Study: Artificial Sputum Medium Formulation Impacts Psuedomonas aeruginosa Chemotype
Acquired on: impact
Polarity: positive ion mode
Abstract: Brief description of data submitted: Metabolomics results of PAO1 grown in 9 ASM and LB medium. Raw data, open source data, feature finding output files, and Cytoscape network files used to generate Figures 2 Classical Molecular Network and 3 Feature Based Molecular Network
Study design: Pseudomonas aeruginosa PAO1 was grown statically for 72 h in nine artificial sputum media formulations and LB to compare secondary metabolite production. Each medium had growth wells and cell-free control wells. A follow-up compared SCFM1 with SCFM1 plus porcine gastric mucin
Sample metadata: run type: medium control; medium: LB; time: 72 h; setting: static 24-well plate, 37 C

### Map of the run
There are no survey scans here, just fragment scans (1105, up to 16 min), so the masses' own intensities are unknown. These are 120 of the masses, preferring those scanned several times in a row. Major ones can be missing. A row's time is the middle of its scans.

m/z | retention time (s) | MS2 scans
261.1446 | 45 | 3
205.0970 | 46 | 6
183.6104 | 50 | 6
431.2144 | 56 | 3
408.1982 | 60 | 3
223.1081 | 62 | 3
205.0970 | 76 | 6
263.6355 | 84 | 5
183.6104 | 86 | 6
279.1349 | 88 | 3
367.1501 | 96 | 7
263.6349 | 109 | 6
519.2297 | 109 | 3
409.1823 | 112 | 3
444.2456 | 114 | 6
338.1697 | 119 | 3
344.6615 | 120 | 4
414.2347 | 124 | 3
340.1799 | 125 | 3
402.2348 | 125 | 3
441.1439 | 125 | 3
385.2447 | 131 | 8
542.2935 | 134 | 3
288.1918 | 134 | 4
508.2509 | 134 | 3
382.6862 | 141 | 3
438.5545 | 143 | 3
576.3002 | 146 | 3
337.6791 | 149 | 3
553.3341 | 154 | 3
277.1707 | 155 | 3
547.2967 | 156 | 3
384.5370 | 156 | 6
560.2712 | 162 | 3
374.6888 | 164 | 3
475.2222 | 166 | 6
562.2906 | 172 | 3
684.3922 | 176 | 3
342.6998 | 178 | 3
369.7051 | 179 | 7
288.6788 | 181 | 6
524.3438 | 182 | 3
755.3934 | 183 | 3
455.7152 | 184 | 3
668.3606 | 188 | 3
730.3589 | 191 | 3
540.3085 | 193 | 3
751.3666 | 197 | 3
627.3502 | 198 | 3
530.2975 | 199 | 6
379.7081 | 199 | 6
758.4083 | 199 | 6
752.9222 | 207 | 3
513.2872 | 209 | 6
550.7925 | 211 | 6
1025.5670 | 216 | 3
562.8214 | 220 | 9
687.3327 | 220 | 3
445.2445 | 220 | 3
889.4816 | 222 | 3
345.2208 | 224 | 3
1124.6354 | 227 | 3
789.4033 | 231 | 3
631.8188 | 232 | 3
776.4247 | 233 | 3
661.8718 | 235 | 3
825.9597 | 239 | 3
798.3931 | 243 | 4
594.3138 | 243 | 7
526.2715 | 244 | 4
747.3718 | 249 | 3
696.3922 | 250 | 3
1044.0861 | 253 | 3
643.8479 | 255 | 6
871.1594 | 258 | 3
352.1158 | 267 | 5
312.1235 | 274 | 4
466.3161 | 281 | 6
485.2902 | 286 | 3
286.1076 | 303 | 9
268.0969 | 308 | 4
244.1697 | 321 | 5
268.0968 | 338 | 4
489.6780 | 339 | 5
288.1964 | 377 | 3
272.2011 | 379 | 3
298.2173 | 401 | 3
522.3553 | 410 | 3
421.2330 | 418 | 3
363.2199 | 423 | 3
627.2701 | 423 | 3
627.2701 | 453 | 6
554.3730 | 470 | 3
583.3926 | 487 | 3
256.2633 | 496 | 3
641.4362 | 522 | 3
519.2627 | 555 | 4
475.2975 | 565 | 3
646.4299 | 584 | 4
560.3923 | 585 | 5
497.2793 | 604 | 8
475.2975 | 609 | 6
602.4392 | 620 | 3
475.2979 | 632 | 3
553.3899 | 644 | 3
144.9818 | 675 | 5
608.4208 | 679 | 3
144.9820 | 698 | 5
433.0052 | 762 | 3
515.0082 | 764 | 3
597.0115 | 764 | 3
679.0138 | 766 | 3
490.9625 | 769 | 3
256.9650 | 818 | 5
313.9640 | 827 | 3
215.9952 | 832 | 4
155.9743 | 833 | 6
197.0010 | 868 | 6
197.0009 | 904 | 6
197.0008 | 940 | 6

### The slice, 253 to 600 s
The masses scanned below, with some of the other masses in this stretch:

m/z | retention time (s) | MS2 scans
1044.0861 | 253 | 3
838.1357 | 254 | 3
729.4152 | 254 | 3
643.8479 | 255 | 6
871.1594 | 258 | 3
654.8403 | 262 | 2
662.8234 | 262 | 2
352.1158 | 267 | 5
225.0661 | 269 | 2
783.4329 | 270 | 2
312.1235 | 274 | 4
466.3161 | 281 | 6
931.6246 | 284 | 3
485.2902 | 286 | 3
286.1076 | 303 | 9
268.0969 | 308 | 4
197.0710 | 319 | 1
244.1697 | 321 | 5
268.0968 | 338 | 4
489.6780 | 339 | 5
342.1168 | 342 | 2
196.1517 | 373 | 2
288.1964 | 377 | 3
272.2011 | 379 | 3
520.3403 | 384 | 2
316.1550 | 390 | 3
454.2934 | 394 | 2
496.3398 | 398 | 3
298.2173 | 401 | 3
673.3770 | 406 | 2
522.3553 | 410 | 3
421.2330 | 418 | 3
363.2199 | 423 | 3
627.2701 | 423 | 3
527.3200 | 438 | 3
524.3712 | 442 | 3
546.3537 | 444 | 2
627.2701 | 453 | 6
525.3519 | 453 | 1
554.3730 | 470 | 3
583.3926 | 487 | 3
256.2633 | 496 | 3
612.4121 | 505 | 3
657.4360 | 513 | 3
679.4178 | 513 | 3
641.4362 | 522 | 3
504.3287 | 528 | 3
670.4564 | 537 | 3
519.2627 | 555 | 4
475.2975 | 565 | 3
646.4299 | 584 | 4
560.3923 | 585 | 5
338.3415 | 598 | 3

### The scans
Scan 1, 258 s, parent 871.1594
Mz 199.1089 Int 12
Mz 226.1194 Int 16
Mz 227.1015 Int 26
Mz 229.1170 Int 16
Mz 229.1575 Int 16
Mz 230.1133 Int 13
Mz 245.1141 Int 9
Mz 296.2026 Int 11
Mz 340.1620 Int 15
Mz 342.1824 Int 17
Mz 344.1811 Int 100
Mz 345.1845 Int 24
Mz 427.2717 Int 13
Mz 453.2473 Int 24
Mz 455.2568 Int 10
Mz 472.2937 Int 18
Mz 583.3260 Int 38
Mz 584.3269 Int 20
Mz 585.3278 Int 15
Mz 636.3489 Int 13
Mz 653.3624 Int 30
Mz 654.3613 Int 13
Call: Formula: undetermined. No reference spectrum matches.

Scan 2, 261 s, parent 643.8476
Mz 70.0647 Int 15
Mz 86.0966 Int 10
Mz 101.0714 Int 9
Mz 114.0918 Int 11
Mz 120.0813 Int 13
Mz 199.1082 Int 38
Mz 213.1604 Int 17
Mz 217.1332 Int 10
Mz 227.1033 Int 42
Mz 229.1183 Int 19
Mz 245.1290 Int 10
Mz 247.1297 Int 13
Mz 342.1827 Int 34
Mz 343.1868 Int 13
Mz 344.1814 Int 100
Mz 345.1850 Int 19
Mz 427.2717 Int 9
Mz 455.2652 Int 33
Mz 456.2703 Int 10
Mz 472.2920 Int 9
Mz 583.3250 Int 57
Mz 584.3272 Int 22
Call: Fragments with one fitting formula: 114.0918 C6H12NO+, 101.0714 C4H9N2O+, 86.0966 C5H12N+, 70.0647 C4H8N+. Formula: undetermined. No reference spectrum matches.

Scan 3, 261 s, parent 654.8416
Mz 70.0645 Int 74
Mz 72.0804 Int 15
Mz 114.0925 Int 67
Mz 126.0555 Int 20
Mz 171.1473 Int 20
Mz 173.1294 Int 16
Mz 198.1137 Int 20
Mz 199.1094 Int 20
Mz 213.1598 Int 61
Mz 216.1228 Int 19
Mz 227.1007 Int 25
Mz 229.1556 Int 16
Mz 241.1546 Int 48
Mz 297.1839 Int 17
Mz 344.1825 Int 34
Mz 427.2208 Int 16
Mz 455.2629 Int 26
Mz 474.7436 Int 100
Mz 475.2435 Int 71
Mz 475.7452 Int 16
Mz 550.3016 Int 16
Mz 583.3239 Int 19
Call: Fragments with one fitting formula: 72.0804 C4H10N+, 70.0645 C4H8N+. Often a marker: 70.0645 (proline immonium); isomers are possible. Formula: undetermined. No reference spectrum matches.

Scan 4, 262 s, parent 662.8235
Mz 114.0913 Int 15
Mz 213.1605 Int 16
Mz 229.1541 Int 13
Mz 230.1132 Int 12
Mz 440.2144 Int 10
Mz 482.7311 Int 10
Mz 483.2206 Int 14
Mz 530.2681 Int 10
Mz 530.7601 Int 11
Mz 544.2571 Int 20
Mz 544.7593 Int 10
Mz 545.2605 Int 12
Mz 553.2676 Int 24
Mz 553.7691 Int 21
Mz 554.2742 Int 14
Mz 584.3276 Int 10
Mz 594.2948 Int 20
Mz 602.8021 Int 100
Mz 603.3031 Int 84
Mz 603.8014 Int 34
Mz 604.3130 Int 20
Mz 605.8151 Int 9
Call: Mass differences fit C2H4O2 to 602.8021. Fragments with one fitting formula: 114.0913 C6H12NO+. Formula: undetermined. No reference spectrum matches.

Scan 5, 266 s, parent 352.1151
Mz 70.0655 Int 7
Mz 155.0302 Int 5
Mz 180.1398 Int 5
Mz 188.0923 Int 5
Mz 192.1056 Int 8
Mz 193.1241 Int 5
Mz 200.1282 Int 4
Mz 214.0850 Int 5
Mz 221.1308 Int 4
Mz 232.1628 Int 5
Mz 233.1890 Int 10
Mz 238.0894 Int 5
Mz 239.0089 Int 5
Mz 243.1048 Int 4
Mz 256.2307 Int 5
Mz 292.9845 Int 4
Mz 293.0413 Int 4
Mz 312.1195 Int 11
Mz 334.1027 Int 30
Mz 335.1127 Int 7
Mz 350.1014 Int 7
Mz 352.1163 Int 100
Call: Best ion formula, uncertain: C18H19NNaO5+.

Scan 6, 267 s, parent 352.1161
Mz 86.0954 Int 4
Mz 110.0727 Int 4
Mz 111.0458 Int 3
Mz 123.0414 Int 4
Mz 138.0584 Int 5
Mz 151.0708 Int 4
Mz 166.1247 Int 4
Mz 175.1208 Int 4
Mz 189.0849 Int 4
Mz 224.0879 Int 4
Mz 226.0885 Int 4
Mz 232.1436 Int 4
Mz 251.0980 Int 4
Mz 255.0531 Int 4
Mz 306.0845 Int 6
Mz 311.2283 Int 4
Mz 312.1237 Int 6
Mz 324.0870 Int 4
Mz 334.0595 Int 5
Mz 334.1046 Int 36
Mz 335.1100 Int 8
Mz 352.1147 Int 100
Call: Ion formula C18H19NNaO5+; adduct and structure open. This scan alone may not settle the call.
Peak assignments:
86.0954 C5H12N+
123.0414 C5H8NaO2+
255.0531 C14H9NO4+•
306.0845 C17H15NaO4+•
312.1237 C18H18NO4+ (loss of HNaO)
334.1046 C18H17NNaO4+ (loss of H2O)
352.1147 C18H19NNaO5+ precursor

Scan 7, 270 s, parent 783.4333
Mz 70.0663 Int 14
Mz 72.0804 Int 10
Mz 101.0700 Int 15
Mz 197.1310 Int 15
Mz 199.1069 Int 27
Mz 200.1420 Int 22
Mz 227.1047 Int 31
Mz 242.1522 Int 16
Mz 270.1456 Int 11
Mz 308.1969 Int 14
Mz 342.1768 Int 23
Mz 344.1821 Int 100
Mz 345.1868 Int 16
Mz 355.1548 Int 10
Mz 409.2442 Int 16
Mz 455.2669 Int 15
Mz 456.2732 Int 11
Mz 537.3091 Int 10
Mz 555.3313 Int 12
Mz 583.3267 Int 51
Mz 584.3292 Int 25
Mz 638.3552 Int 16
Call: Fragments with one fitting formula: 72.0804 C4H10N+. Formula: undetermined. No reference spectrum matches.

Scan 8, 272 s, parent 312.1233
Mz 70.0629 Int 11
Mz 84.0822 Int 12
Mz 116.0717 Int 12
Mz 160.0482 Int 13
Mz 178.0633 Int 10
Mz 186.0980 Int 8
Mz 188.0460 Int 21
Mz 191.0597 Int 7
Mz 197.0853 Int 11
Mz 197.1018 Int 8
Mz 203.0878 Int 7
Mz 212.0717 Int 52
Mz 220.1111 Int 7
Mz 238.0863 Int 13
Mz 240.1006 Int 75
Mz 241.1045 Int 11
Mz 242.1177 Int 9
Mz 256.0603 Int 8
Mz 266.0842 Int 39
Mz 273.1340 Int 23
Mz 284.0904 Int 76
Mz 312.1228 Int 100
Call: C18H18NO4+; most likely C18H17NO4 as [M+H]+. No structure assigned.
Peak assignments:
188.0460 C11H8O3+•
220.1111 C16H14N+ (loss of C2H4O4)
238.0863 C15H12NO2+ (loss of C3H6O2)
240.1006 C15H14NO2+ (loss of C3H4O2)
242.1177 C15H16NO2+ (loss of C3H2O2)
256.0603 C14H10NO4+ (loss of C4H8)
284.0904 C16H14NO4+ (loss of C2H4)
312.1228 C18H18NO4+ precursor

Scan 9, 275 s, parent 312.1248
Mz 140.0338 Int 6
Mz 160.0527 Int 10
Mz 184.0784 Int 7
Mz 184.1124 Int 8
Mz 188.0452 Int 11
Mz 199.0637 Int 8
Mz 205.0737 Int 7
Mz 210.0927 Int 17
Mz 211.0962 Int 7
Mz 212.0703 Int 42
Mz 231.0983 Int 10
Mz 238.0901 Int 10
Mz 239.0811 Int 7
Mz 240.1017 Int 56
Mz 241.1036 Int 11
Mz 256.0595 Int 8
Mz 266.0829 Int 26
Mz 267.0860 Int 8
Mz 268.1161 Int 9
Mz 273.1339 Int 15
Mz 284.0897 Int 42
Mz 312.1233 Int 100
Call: Mass differences fit C2H6O to 266.0829. Fragments with one fitting formula: 140.0338 C6H6NO3+. Formula: undetermined. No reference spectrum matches.

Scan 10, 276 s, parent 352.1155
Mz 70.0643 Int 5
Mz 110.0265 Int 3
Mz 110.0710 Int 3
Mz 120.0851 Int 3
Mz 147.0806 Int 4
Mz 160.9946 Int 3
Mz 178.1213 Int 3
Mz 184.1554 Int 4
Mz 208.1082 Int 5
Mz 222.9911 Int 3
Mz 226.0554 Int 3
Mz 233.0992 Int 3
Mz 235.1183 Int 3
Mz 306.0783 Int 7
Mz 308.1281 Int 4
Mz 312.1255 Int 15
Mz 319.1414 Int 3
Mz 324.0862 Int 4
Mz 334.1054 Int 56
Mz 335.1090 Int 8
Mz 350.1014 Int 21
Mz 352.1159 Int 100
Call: Ion formula C18H19NNaO5+; adduct and structure open. This scan alone may not settle the call.
Peak assignments:
70.0643 C4H8N+
147.0806 C10H11O+
334.1054 C18H17NNaO4+ (loss of H2O)
352.1159 C18H19NNaO5+ precursor

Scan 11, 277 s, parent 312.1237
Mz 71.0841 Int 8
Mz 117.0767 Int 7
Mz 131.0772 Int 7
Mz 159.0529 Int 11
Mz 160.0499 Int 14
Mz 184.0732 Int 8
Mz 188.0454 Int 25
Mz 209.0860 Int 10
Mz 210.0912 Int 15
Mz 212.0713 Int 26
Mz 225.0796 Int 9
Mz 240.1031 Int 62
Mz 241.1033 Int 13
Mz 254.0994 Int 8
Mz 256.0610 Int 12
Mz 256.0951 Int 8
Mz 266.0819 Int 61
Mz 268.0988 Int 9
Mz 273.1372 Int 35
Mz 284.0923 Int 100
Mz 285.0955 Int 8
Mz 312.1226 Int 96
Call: C18H18NO4+; most likely C18H17NO4 as [M+H]+. No structure assigned.

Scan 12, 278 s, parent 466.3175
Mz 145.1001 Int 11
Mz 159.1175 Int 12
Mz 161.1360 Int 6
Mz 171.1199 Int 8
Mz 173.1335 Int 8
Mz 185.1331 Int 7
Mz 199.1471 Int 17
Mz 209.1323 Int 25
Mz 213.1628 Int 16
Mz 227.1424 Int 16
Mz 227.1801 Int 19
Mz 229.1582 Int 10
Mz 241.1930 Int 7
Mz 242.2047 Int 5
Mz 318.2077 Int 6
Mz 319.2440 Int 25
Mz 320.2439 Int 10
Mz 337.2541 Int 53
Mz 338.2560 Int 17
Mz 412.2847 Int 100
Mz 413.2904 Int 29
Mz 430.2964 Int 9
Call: Likely glycocholic acid, CC(CCC(=O)NCC(=O)O)C1CCC2C3C(O)CC4CC(O)CCC4(C)C3CC(O)C12C (C26H43NO6, [M+H]+).
Peak assignments:
145.1001 C11H13+
159.1175 C12H15+
185.1331 C14H17+
199.1471 C15H19+
209.1323 C16H17+
213.1628 C16H21+
227.1424 C16H19O+
229.1582 C16H21O+
320.2439 C16H34NO5+
412.2847 C26H38NO3+ (loss of 3 H2O)
Candidates for C26H43NO6 [M+H]+, with the chance of each:
glycocholic acid, CC(CCC(=O)NCC(=O)O)C1CCC2C3C(O)CC4CC(O)CCC4(C)C3CC(O)C12C (0.87)
not listed (0.13)

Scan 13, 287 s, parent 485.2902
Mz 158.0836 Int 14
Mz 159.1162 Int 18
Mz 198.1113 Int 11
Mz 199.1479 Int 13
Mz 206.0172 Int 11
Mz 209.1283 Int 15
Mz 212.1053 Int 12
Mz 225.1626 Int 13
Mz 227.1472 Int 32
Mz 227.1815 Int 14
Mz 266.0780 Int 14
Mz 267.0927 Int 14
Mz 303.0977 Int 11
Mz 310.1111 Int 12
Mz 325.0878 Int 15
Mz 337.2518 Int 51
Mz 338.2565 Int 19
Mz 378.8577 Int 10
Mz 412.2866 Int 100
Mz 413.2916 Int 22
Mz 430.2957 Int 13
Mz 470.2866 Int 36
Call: Fragments with one fitting formula: 159.1162 C12H15+. Formula: undetermined. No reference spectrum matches.

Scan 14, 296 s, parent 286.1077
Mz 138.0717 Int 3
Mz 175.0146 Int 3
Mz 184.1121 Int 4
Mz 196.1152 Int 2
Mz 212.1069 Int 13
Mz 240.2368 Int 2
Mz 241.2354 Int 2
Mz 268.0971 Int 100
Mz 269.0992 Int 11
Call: C16H16NO4+; most likely C16H15NO4 as [M+H]+. No structure assigned. This scan alone may not settle the call.
Peak assignments:
184.1121 C13H14N+
212.1069 C14H14NO+ (loss of C2H2O3)
268.0971 C16H14NO3+ (loss of H2O)
Candidates for C16H15NO4 [M+H]+, with the chance of each:
Coumarin 343, O=C(O)c1cc2cc3c4c(c2oc1=O)CCCN4CCC3 (0.37)
not listed (0.63)

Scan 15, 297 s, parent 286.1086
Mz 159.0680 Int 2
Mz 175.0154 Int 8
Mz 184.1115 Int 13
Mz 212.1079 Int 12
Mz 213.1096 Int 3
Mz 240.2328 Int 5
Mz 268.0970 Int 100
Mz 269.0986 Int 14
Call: C16H16NO4+; most likely C16H15NO4 as [M+H]+. No structure assigned. This scan alone may not settle the call.
Peak assignments:
184.1115 C13H14N+
268.0970 C16H14NO3+ (loss of H2O)
Candidates for C16H15NO4 [M+H]+, with the chance of each:
Coumarin 343, O=C(O)c1cc2cc3c4c(c2oc1=O)CCCN4CCC3 (0.33)
not listed (0.67)

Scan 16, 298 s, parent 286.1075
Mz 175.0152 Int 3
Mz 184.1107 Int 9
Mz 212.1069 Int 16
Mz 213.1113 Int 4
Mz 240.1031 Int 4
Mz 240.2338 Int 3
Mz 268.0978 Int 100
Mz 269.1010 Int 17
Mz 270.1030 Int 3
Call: Ion formula C16H16NO4+; adduct and structure open. This scan alone may not settle the call.

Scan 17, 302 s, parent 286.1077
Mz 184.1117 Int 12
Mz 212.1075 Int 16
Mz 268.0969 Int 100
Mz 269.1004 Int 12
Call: Likely Coumarin 343, O=C(O)c1cc2cc3c4c(c2oc1=O)CCCN4CCC3 (C16H15NO4, [M+H]+).
Peak assignments:
184.1117 C13H14N+
212.1075 C14H14NO+ (loss of C2H2O3)
268.0969 C16H14NO3+ (loss of H2O)
Candidates for C16H15NO4 [M+H]+, with the chance of each:
Coumarin 343, O=C(O)c1cc2cc3c4c(c2oc1=O)CCCN4CCC3 (0.82)
not listed (0.18)

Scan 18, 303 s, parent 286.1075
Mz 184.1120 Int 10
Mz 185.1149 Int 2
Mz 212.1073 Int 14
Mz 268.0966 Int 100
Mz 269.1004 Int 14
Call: Likely Coumarin 343, O=C(O)c1cc2cc3c4c(c2oc1=O)CCCN4CCC3 (C16H15NO4, [M+H]+). Likely class: Coumarins and derivatives.
Peak assignments:
184.1120 C13H14N+
212.1073 C14H14NO+ (loss of C2H2O3)
268.0966 C16H14NO3+ (loss of H2O)
Candidates for C16H15NO4 [M+H]+, with the chance of each:
Coumarin 343, O=C(O)c1cc2cc3c4c(c2oc1=O)CCCN4CCC3 (0.82)
not listed (0.18)

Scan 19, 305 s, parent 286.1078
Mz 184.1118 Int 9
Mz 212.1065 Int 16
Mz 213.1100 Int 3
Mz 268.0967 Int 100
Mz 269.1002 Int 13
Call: Likely Coumarin 343, O=C(O)c1cc2cc3c4c(c2oc1=O)CCCN4CCC3 (C16H15NO4, [M+H]+).
Peak assignments:
184.1118 C13H14N+
212.1065 C14H14NO+ (loss of C2H2O3)
268.0967 C16H14NO3+ (loss of H2O)
Candidates for C16H15NO4 [M+H]+, with the chance of each:
Coumarin 343, O=C(O)c1cc2cc3c4c(c2oc1=O)CCCN4CCC3 (0.82)
not listed (0.18)

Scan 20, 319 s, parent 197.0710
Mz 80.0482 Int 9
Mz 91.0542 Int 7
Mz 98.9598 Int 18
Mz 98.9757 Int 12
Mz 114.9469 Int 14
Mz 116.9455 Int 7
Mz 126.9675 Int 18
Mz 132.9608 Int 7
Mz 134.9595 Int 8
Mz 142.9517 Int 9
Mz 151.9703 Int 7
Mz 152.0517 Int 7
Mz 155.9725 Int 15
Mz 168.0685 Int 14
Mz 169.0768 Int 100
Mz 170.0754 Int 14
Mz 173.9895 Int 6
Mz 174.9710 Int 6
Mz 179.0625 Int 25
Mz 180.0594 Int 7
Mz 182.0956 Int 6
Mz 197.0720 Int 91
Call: Mass differences fit CO to 169.0768. Fragments with one fitting formula: 91.0542 C7H7+. Formula: undetermined. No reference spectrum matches.

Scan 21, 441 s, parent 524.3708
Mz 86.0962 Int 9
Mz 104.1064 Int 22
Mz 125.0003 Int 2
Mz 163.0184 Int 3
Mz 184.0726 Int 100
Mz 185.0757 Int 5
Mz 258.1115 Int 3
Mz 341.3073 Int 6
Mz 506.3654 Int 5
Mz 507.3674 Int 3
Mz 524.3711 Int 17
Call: Level 3: LPC 18:0 | C26H54NO7P | [M+H]+.
Peak assignments:
86.0962 C5H12N+
104.1064 C5H14NO+
184.0726 C5H15NO4P+
524.3711 C26H55NO7P+ precursor

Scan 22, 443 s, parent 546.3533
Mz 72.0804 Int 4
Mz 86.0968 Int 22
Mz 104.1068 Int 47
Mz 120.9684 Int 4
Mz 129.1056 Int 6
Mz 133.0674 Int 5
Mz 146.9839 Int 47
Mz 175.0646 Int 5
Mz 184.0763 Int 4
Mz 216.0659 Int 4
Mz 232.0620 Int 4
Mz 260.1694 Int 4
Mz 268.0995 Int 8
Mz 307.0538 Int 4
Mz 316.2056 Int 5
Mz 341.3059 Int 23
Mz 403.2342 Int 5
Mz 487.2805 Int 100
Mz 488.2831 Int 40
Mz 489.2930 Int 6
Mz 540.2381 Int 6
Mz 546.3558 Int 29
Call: Appears at about the same time as scan 21, and together they fit one molecule, C26H54NO7P, as [M+H]+ there and [M+Na]+ here. C26H54NO7P, [M+Na]+: LPC 18:0 or an isomer (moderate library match).
Peak assignments:
86.0968 C5H12N+
104.1068 C5H14NO+
146.9839 C4H4O4P+
487.2805 C23H45NaO7P+ (loss of C3H9N)
546.3558 C26H54NNaO7P+ precursor

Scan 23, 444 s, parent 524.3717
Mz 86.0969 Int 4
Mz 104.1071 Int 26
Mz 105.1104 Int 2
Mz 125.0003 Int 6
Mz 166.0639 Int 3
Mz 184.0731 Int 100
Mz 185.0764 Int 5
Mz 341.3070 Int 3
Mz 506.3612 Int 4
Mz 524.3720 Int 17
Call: lysophosphatidylcholine; LPC 18:0; C26H54NO7P; [M+H]+.
Peak assignments:
104.1071 C5H14NO+
125.0003 C2H6O4P+
184.0731 C5H15NO4P+
524.3720 C26H55NO7P+ precursor

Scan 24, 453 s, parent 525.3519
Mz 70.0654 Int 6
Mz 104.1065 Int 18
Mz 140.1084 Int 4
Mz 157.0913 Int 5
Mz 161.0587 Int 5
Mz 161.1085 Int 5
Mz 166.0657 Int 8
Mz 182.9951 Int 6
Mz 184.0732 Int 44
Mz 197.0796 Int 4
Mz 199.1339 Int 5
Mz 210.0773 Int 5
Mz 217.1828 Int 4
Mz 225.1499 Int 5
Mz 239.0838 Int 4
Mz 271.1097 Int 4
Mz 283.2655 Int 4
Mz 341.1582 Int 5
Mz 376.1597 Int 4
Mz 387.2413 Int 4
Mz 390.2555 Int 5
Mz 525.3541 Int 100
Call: Fragments with one fitting formula: 104.1065 C5H14NO+, 70.0654 C4H8N+. Often a marker: 104.1065 (choline); isomers are possible. Formula: undetermined. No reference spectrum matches.

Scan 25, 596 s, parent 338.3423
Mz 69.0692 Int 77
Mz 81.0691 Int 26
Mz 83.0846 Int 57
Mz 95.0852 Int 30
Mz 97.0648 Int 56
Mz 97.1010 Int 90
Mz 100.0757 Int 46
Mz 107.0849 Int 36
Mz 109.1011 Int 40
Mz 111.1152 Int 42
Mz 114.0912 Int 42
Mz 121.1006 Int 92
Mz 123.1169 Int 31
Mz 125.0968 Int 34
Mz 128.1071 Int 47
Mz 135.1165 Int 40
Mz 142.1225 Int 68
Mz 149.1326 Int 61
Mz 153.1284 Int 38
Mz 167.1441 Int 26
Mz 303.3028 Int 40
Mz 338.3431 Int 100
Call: [M+H]+ of C22H43NO. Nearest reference: FA 22:1 amide; the fit is partial.
Peak assignments:
69.0692 C5H9+
81.0691 C6H9+
83.0846 C6H11+
95.0852 C7H11+
97.0648 C6H9O+
97.1010 C7H13+
100.0757 C5H10NO+
107.0849 C8H11+
109.1011 C8H13+
114.0912 C6H12NO+
121.1006 C9H13+
123.1169 C9H15+
128.1071 C7H14NO+
135.1165 C10H15+
142.1225 C8H16NO+
149.1326 C11H17+
303.3028 C22H39+ (loss of H2O + NH3)
338.3431 C22H44NO+ precursor

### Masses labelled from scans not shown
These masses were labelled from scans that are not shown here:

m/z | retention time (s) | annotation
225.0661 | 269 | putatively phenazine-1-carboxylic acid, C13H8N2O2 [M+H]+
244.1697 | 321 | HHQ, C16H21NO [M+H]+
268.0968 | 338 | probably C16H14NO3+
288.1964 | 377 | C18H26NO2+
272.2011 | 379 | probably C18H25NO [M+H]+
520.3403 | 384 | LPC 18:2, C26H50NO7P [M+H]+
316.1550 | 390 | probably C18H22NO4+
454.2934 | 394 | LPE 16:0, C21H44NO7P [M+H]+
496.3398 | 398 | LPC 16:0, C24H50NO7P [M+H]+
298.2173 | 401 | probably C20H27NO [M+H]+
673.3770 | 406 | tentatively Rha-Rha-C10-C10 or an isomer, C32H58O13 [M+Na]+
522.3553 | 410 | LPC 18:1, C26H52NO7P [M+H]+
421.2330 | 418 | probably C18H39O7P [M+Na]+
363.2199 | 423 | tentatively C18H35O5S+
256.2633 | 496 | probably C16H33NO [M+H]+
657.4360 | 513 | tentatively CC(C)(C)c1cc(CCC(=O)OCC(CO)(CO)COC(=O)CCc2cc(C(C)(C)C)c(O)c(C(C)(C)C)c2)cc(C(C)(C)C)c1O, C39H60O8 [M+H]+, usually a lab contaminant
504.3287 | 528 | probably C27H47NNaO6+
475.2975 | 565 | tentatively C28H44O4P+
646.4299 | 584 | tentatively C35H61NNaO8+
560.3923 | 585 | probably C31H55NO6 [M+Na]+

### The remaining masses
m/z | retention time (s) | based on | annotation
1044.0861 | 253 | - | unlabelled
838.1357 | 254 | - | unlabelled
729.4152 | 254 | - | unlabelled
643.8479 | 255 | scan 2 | unlabelled
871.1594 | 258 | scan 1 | unlabelled
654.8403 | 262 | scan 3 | unlabelled
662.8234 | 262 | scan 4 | unlabelled
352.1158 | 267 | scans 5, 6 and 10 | tentatively C18H19NNaO5+
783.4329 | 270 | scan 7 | unlabelled
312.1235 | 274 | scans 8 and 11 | probably C18H17NO4 [M+H]+
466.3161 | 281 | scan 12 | likely glycocholic acid, C26H43NO6 [M+H]+
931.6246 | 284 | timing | probably [2M+H]+ of the molecule that gives 466.3161 (likely glycocholic acid)
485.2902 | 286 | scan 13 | unlabelled
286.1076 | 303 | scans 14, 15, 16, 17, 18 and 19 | likely Coumarin 343, C16H15NO4 [M+H]+, usually a lab contaminant
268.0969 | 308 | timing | probably [M+H-H2O]+ of the molecule that gives 286.1076 (likely Coumarin 343), usually a lab contaminant
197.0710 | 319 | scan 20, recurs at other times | unlabelled (perhaps background, or a peak's tail)
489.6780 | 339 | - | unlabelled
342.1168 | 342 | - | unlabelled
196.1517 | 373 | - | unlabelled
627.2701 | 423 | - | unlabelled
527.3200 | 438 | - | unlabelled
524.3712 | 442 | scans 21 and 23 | LPC 18:0, C26H54NO7P [M+H]+
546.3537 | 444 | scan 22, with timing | probably [M+Na]+ of the molecule that gives 524.3712 (LPC 18:0)
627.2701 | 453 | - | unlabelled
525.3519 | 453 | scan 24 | unlabelled
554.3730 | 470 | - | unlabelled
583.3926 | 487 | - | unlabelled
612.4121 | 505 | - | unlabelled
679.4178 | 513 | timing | probably [M+Na]+ of the molecule that gives 657.4360 (C39H60O8), usually a lab contaminant
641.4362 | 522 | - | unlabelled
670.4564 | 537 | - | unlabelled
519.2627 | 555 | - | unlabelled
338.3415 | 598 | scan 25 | tentatively FA 22:1 amide or an isomer, C22H43NO [M+H]+, usually a lab contaminant

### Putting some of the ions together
- At 281 s, 2 masses probably come from one molecule, likely glycocholic acid (C26H43NO6): 466.3161 [M+H]+ and 931.6246 [2M+H]+.
- At 303 s, 2 masses probably come from one molecule, likely Coumarin 343 (C16H15NO4), usually a lab contaminant: 286.1076 [M+H]+ and 268.0969 [M+H-H2O]+.
- At 442 s, 2 masses probably come from one molecule, LPC 18:0 (C26H54NO7P): 524.3712 [M+H]+ and 546.3537 [M+Na]+.
- At 513 s, 2 masses probably come from one molecule, tentatively CC(C)(C)c1cc(CCC(=O)OCC(CO)(CO)COC(=O)CCc2cc(C(C)(C)C)c(O)c(C(C)(C)C)c2)cc(C(C)(C)C)c1O (C39H60O8), usually a lab contaminant: 657.4360 [M+H]+ and 679.4178 [M+Na]+.